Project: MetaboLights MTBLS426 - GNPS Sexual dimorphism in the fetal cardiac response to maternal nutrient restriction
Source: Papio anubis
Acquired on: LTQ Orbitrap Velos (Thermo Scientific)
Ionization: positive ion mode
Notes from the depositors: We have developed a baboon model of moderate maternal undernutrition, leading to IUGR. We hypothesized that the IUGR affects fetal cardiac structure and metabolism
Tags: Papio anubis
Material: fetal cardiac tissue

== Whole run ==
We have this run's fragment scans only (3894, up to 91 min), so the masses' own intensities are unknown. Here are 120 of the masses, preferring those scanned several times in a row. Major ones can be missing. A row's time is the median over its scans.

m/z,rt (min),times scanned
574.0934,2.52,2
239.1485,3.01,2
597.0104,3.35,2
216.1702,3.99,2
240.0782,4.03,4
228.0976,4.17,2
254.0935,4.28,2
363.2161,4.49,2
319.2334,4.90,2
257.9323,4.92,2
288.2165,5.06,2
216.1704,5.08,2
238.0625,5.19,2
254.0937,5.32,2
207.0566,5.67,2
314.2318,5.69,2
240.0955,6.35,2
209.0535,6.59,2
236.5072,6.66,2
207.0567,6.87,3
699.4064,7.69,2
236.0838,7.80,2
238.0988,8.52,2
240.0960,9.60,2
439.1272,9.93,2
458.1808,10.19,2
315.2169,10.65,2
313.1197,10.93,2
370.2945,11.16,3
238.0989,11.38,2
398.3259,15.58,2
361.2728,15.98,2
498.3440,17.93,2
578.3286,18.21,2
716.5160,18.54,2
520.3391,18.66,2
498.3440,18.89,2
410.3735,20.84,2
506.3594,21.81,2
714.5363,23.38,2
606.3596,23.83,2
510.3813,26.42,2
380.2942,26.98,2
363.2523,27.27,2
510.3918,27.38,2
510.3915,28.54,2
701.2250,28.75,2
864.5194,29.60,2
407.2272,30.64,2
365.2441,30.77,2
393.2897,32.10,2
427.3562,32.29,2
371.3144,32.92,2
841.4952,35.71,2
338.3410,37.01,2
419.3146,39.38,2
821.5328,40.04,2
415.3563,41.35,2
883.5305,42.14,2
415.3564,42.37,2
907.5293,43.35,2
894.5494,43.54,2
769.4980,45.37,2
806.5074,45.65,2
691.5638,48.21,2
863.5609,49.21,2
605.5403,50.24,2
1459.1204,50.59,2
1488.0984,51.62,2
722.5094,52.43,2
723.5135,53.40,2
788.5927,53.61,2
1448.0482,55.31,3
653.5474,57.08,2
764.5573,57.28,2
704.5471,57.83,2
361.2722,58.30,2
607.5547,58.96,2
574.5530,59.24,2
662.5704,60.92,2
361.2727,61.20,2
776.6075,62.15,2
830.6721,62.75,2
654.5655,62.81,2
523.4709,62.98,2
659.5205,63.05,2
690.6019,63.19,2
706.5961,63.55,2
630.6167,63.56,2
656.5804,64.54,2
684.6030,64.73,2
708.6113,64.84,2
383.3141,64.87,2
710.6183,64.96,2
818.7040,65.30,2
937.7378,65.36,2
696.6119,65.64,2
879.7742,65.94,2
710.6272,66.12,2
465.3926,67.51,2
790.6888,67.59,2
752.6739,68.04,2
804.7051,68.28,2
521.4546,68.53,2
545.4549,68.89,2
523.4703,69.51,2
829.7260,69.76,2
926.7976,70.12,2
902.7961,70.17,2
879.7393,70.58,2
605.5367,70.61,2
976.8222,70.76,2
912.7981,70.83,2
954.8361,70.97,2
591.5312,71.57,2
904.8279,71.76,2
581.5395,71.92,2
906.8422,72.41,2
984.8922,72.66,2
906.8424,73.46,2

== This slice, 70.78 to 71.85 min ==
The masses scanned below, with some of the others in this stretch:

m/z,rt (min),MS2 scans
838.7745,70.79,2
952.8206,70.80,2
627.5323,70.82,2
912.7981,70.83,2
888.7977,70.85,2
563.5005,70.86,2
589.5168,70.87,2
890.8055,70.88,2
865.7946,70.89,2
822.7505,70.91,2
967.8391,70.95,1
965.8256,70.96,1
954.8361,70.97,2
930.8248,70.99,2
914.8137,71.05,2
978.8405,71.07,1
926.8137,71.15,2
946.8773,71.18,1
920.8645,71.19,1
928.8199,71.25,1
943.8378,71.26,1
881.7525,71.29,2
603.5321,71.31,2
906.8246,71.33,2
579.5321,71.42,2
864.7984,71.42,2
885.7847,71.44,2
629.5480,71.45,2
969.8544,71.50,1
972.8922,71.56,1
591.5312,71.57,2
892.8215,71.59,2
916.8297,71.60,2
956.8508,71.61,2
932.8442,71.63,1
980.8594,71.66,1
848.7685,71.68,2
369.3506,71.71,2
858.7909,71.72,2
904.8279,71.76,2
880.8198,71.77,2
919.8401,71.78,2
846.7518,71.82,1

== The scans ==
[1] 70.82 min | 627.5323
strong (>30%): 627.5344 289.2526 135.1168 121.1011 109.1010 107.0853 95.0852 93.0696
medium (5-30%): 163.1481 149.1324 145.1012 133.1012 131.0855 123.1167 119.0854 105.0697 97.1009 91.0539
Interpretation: Likely formula C41H72O5 ([M+H-H2O]+, ion C41H71O4+). Confidence 0.99.
Peak assignments:
- m/z 91.0539 C7H7+
- m/z 93.0696 C7H9+
- m/z 95.0852 C7H11+
- m/z 97.1009 C7H13+
- m/z 105.0697 C8H9+
- m/z 107.0853 C8H11+
- m/z 109.1010 C8H13+
- m/z 119.0854 C9H11+
- m/z 121.1011 C9H13+
- m/z 123.1167 C9H15+
- m/z 131.0855 C10H11+
- m/z 133.1012 C10H13+
- m/z 135.1168 C10H15+
- m/z 145.1012 C11H13+
- m/z 149.1324 C11H17+
- m/z 163.1481 C12H19+
- m/z 289.2526 C20H33O+
- m/z 627.5344 precursor

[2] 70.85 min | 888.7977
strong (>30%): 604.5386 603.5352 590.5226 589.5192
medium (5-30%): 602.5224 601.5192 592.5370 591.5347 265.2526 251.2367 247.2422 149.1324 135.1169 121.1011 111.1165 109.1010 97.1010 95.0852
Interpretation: Lipid: TG 53:3 (C56H102O6, [M+NH4]+). Only the total of carbons and double bonds is known.
Peak assignments:
- m/z 95.0852 C7H11+
- m/z 97.1010 C7H13+
- m/z 109.1010 C8H13+
- m/z 111.1165 C8H15+
- m/z 121.1011 C9H13+
- m/z 135.1169 C10H15+
- m/z 149.1324 C11H17+
- m/z 247.2422 C18H31+
- m/z 251.2367 C17H31O+
- m/z 265.2526 C18H33O+
- m/z 589.5192 C38H69O4+
- m/z 591.5347 C38H71O4+
- m/z 601.5192 C39H69O4+
- m/z 603.5352 C39H71O4+

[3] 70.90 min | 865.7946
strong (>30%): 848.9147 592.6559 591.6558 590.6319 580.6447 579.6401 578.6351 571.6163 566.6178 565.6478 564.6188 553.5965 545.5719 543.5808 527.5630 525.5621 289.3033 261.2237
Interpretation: Best ion formula, uncertain: C53H105N2O6+. This ion alone may not settle the call.

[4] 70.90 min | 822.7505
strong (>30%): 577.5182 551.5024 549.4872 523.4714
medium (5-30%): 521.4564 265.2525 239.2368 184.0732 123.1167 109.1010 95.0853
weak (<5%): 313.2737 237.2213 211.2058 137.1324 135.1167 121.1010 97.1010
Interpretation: Level 3: TG 48:1 | C51H96O6 | [M+NH4]+.
Peak assignments:
- m/z 95.0853 C7H11+
- m/z 97.1010 C7H13+
- m/z 109.1010 C8H13+
- m/z 121.1010 C9H13+
- m/z 123.1167 C9H15+
- m/z 135.1167 C10H15+
- m/z 137.1324 C10H17+
- m/z 211.2058 C14H27O+
- m/z 237.2213 C16H29O+
- m/z 239.2368 C16H31O+
- m/z 265.2525 C18H33O+
- m/z 521.4564 C33H61O4+
- m/z 523.4714 C33H63O4+
- m/z 549.4872 C35H65O4+
- m/z 551.5024 C35H67O4+
- m/z 577.5182 C37H69O4+

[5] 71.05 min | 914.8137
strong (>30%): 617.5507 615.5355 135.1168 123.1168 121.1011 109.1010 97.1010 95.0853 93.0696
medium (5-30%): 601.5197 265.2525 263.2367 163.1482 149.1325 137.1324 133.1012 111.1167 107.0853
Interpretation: [M+NH4]+ of TG 55:4, C58H104O6 (rule-based lipid annotation). Sum composition; the individual chains are not resolved.
Peak assignments:
- m/z 93.0696 C7H9+
- m/z 95.0853 C7H11+
- m/z 97.1010 C7H13+
- m/z 107.0853 C8H11+
- m/z 109.1010 C8H13+
- m/z 111.1167 C8H15+
- m/z 121.1011 C9H13+
- m/z 123.1168 C9H15+
- m/z 133.1012 C10H13+
- m/z 135.1168 C10H15+
- m/z 137.1324 C10H17+
- m/z 149.1325 C11H17+
- m/z 163.1482 C12H19+
- m/z 263.2367 C18H31O+
- m/z 265.2525 C18H33O+
- m/z 601.5197 C39H69O4+
- m/z 615.5355 C40H71O4+
- m/z 617.5507 C40H73O4+

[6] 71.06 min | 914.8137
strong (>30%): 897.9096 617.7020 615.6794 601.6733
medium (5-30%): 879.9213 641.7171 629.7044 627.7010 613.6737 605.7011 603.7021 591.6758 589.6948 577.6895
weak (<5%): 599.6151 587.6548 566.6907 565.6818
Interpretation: Best ion formula, uncertain: C58H108NO6+.

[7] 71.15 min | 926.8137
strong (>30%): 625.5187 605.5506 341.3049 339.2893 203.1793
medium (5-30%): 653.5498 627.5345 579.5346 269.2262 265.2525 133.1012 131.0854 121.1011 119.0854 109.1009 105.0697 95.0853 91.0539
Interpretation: Level 3: TG 56:5 | C59H104O6 | [M+NH4]+.
Peak assignments:
- m/z 91.0539 C7H7+
- m/z 95.0853 C7H11+
- m/z 105.0697 C8H9+
- m/z 109.1009 C8H13+
- m/z 119.0854 C9H11+
- m/z 121.1011 C9H13+
- m/z 131.0854 C10H11+
- m/z 133.1012 C10H13+
- m/z 203.1793 C15H23+
- m/z 265.2525 C18H33O+
- m/z 269.2262 C20H29+
- m/z 339.2893 C21H39O3+
- m/z 341.3049 C21H41O3+
- m/z 579.5346 C37H71O4+
- m/z 605.5506 C39H73O4+
- m/z 625.5187 C41H69O4+
- m/z 627.5345 C41H71O4+
- m/z 653.5498 C43H73O4+

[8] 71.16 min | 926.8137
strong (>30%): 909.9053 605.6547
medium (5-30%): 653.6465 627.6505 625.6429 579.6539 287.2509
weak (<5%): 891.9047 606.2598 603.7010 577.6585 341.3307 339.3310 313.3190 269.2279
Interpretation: Best ion formula, uncertain: C59H108NO6+.

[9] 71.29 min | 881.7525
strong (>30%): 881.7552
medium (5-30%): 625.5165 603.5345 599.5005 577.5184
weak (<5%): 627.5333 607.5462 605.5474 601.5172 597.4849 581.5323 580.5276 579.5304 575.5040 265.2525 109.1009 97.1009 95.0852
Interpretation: Likely formula C55H102O6 ([M+Na]+, ion C55H102NaO6+). Confidence 0.93.
Peak assignments:
- m/z 95.0852 C7H11+
- m/z 97.1009 C7H13+
- m/z 109.1009 C8H13+
- m/z 265.2525 C18H33O+
- m/z 575.5040 C37H67O4+
- m/z 579.5304 C35H72NaO4+
- m/z 597.4849 C37H66NaO4+
- m/z 625.5165 C39H70NaO4+
- m/z 881.7552 precursor

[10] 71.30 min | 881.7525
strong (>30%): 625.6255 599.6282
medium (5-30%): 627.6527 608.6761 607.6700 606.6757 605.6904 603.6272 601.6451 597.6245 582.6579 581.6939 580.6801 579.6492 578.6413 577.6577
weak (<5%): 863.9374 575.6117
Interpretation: Composition C55H102NaO6+; not identified further. This scan alone may not settle the call.

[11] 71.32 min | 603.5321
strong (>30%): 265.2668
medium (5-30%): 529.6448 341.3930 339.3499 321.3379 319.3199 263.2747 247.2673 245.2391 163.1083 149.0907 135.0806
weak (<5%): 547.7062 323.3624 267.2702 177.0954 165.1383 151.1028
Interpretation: Composition C39H71O4+; not identified further. This scan alone may not settle the call. Much of the strong signal is not assigned to this ion.

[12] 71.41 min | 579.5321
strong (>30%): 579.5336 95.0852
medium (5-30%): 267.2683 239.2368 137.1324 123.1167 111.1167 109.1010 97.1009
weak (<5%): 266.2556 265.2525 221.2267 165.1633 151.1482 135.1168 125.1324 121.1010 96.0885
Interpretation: Best ion formula, uncertain: C37H71O4+.
Peak assignments:
- m/z 95.0852 C7H11+
- m/z 97.1009 C7H13+
- m/z 109.1010 C8H13+
- m/z 111.1167 C8H15+
- m/z 121.1010 C9H13+
- m/z 123.1167 C9H15+
- m/z 125.1324 C9H17+
- m/z 135.1168 C10H15+
- m/z 137.1324 C10H17+
- m/z 151.1482 C11H19+
- m/z 165.1633 C12H21+
- m/z 221.2267 C16H29+
- m/z 239.2368 C16H31O+
- m/z 265.2525 C18H33O+
- m/z 267.2683 C18H35O+
- m/z 579.5336 precursor

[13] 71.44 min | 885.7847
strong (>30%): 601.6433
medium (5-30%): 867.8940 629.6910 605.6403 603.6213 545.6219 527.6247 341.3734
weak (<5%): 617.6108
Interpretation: Best ion formula, uncertain: C57H105O6+. This ion alone may not settle the call. Much of the strong signal is not assigned to this ion.

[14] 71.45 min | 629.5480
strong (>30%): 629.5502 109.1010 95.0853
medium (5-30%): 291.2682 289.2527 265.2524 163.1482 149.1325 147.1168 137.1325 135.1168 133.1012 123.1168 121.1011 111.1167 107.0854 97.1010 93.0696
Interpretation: Best ion formula, uncertain: C41H73O4+.
Peak assignments:
- m/z 93.0696 C7H9+
- m/z 95.0853 C7H11+
- m/z 97.1010 C7H13+
- m/z 107.0854 C8H11+
- m/z 109.1010 C8H13+
- m/z 111.1167 C8H15+
- m/z 121.1011 C9H13+
- m/z 123.1168 C9H15+
- m/z 133.1012 C10H13+
- m/z 135.1168 C10H15+
- m/z 137.1325 C10H17+
- m/z 147.1168 C11H15+
- m/z 149.1325 C11H17+
- m/z 163.1482 C12H19+
- m/z 265.2524 C18H33O+
- m/z 289.2527 C20H33O+
- m/z 291.2682 C20H35O+
- m/z 629.5502 precursor

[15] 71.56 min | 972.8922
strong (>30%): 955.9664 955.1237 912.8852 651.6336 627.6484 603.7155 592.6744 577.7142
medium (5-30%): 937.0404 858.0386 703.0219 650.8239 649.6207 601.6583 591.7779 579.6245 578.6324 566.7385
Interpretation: Best ion formula, uncertain: C62H118NO6+.

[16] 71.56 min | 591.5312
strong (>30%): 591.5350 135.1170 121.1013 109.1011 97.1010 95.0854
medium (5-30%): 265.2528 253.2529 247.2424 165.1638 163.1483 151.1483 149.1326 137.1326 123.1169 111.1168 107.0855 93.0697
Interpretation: Likely formula C38H72O5 ([M+H-H2O]+, ion C38H71O4+). Confidence 0.95. Class: Glycerolipids.
Peak assignments:
- m/z 93.0697 C7H9+
- m/z 95.0854 C7H11+
- m/z 97.1010 C7H13+
- m/z 107.0855 C8H11+
- m/z 109.1011 C8H13+
- m/z 111.1168 C8H15+
- m/z 121.1013 C9H13+
- m/z 123.1169 C9H15+
- m/z 135.1170 C10H15+
- m/z 137.1326 C10H17+
- m/z 149.1326 C11H17+
- m/z 151.1483 C11H19+
- m/z 163.1483 C12H19+
- m/z 165.1638 C12H21+
- m/z 247.2424 C18H31+
- m/z 253.2529 C17H33O+
- m/z 265.2528 C18H33O+
- m/z 591.5350 precursor

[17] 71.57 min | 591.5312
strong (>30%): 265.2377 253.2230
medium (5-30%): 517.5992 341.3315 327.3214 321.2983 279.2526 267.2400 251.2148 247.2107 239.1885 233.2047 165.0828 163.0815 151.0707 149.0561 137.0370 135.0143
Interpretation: Composition C38H71O4+; not identified further. This scan alone may not settle the call. Much of the strong signal is not assigned to this ion.

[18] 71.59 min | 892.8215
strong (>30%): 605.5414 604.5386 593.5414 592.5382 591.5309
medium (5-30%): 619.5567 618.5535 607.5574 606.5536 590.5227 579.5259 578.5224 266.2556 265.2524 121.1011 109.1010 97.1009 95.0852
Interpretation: Best ion formula, uncertain: C56H108NO6+. What was isolated is the M+2 isotope of that ion.

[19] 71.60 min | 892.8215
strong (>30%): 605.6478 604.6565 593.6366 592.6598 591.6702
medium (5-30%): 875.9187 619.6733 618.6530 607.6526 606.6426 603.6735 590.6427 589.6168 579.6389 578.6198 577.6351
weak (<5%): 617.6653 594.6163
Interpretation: Composition C56H108NO6+; not identified further. What was isolated is the M+2 isotope of that ion.

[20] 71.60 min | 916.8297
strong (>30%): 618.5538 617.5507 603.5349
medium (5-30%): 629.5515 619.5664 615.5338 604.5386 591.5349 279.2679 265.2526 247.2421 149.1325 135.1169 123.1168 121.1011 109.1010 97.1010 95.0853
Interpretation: Lipid: TG 55:3 (C58H106O6, [M+NH4]+).
Peak assignments:
- m/z 95.0853 C7H11+
- m/z 97.1010 C7H13+
- m/z 109.1010 C8H13+
- m/z 121.1011 C9H13+
- m/z 123.1168 C9H15+
- m/z 135.1169 C10H15+
- m/z 149.1325 C11H17+
- m/z 247.2421 C18H31+
- m/z 265.2526 C18H33O+
- m/z 279.2679 C19H35O+
- m/z 591.5349 C38H71O4+
- m/z 603.5349 C39H71O4+
- m/z 615.5338 C40H71O4+
- m/z 617.5507 C40H73O4+
- m/z 619.5664 C40H75O4+
- m/z 629.5515 C41H73O4+

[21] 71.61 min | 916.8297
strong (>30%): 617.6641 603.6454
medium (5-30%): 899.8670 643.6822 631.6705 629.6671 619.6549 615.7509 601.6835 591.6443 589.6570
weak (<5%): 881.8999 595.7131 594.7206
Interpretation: Best ion formula, uncertain: C58H110NO6+.

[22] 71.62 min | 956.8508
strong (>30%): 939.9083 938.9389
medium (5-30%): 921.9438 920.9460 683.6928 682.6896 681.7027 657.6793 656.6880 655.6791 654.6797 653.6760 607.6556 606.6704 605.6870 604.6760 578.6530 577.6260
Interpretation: Best ion formula, uncertain: C61H112NO6+. What was isolated is the M+2 isotope of that ion.

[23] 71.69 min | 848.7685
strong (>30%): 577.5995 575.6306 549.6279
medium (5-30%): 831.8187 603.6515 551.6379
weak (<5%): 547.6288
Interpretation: Best ion formula, uncertain: C53H102NO6+.

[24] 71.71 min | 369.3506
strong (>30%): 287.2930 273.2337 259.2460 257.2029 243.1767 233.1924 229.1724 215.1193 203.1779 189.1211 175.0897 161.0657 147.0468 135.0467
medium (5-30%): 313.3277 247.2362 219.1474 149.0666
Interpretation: Composition C27H45+; not identified further. This scan alone may not settle the call. Much of the strong signal is not assigned to this ion.

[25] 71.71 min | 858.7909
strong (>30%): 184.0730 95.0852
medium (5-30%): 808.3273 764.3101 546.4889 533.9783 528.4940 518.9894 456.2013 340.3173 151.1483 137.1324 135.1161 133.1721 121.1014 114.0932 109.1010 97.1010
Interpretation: Small ions: 151.1483 C11H19+, 137.1324 C10H17+, 135.1161 C10H15+, 121.1014 C9H13+, 109.1010 C8H13+, 97.1010 C7H13+, 95.0852 C7H11+.

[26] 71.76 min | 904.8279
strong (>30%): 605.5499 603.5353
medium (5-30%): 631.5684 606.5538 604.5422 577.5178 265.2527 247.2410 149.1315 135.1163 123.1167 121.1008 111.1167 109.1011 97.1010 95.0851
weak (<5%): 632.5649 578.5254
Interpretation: Level 3: TG 54:2 | C57H106O6 | [M+NH4]+.
Peak assignments:
- m/z 95.0851 C7H11+
- m/z 97.1010 C7H13+
- m/z 109.1011 C8H13+
- m/z 111.1167 C8H15+
- m/z 121.1008 C9H13+
- m/z 123.1167 C9H15+
- m/z 135.1163 C10H15+
- m/z 149.1315 C11H17+
- m/z 247.2410 C18H31+
- m/z 265.2527 C18H33O+
- m/z 577.5178 C37H69O4+
- m/z 603.5353 C39H71O4+
- m/z 604.5422 C39H72O4+•
- m/z 605.5499 C39H73O4+
- m/z 631.5684 C41H75O4+

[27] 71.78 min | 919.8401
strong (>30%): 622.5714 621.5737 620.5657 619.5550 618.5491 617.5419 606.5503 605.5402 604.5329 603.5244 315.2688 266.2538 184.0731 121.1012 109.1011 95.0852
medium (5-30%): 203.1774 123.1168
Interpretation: Small ions: 123.1168 C9H15+, 121.1012 C9H13+, 109.1011 C8H13+, 95.0852 C7H11+.

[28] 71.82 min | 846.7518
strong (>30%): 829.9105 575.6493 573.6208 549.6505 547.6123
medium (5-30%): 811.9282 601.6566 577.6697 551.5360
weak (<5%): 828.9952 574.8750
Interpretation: Best ion formula, uncertain: C53H100NO6+.

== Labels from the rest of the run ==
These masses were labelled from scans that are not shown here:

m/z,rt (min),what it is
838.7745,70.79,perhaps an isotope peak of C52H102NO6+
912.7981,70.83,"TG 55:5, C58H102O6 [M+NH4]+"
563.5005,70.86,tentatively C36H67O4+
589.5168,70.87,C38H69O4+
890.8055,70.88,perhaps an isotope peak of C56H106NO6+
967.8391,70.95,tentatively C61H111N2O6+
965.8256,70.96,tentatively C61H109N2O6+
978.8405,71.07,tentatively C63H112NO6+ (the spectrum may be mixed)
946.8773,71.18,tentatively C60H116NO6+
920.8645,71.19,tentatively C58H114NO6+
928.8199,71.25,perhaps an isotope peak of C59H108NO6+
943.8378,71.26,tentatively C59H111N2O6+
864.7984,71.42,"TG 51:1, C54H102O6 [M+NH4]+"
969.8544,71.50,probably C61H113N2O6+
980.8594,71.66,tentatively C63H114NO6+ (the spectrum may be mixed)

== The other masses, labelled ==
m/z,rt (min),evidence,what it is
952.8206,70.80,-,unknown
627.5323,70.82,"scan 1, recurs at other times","probably C41H72O5 [M+H-H2O]+ (perhaps background, or a peak's tail)"
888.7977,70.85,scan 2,"TG 53:3, C56H102O6 [M+NH4]+"
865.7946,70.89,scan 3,tentatively C53H105N2O6+
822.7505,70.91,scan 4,"TG 48:1, C51H96O6 [M+NH4]+"
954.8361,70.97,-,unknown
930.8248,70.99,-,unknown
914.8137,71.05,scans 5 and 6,"TG 55:4, C58H104O6 [M+NH4]+"
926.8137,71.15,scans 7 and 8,"TG 56:5, C59H104O6 [M+NH4]+"
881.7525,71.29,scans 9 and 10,probably C55H102O6 [M+Na]+
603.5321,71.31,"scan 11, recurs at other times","probably C39H71O4+ (the spectrum may be mixed) (perhaps background, or a peak's tail)"
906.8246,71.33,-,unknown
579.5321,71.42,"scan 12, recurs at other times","tentatively C37H71O4+ (perhaps background, or a peak's tail)"
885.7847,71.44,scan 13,tentatively C57H105O6+ (the spectrum may be mixed)
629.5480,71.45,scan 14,tentatively C41H73O4+
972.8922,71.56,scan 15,tentatively C62H118NO6+
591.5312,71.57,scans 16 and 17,probably C38H72O5 [M+H-H2O]+
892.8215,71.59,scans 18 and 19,perhaps an isotope peak of C56H108NO6+
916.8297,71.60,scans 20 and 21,"TG 55:3, C58H106O6 [M+NH4]+"
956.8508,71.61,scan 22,perhaps an isotope peak of C61H112NO6+
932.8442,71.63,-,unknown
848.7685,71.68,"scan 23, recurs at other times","tentatively C53H102NO6+ (perhaps background, or a peak's tail)"
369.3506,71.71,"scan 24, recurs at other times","probably C27H45+ (the spectrum may be mixed) (perhaps background, or a peak's tail)"
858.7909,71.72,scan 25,unknown
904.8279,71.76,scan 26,"TG 54:2, C57H106O6 [M+NH4]+"
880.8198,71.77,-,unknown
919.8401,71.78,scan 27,unknown
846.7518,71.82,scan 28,tentatively C53H100NO6+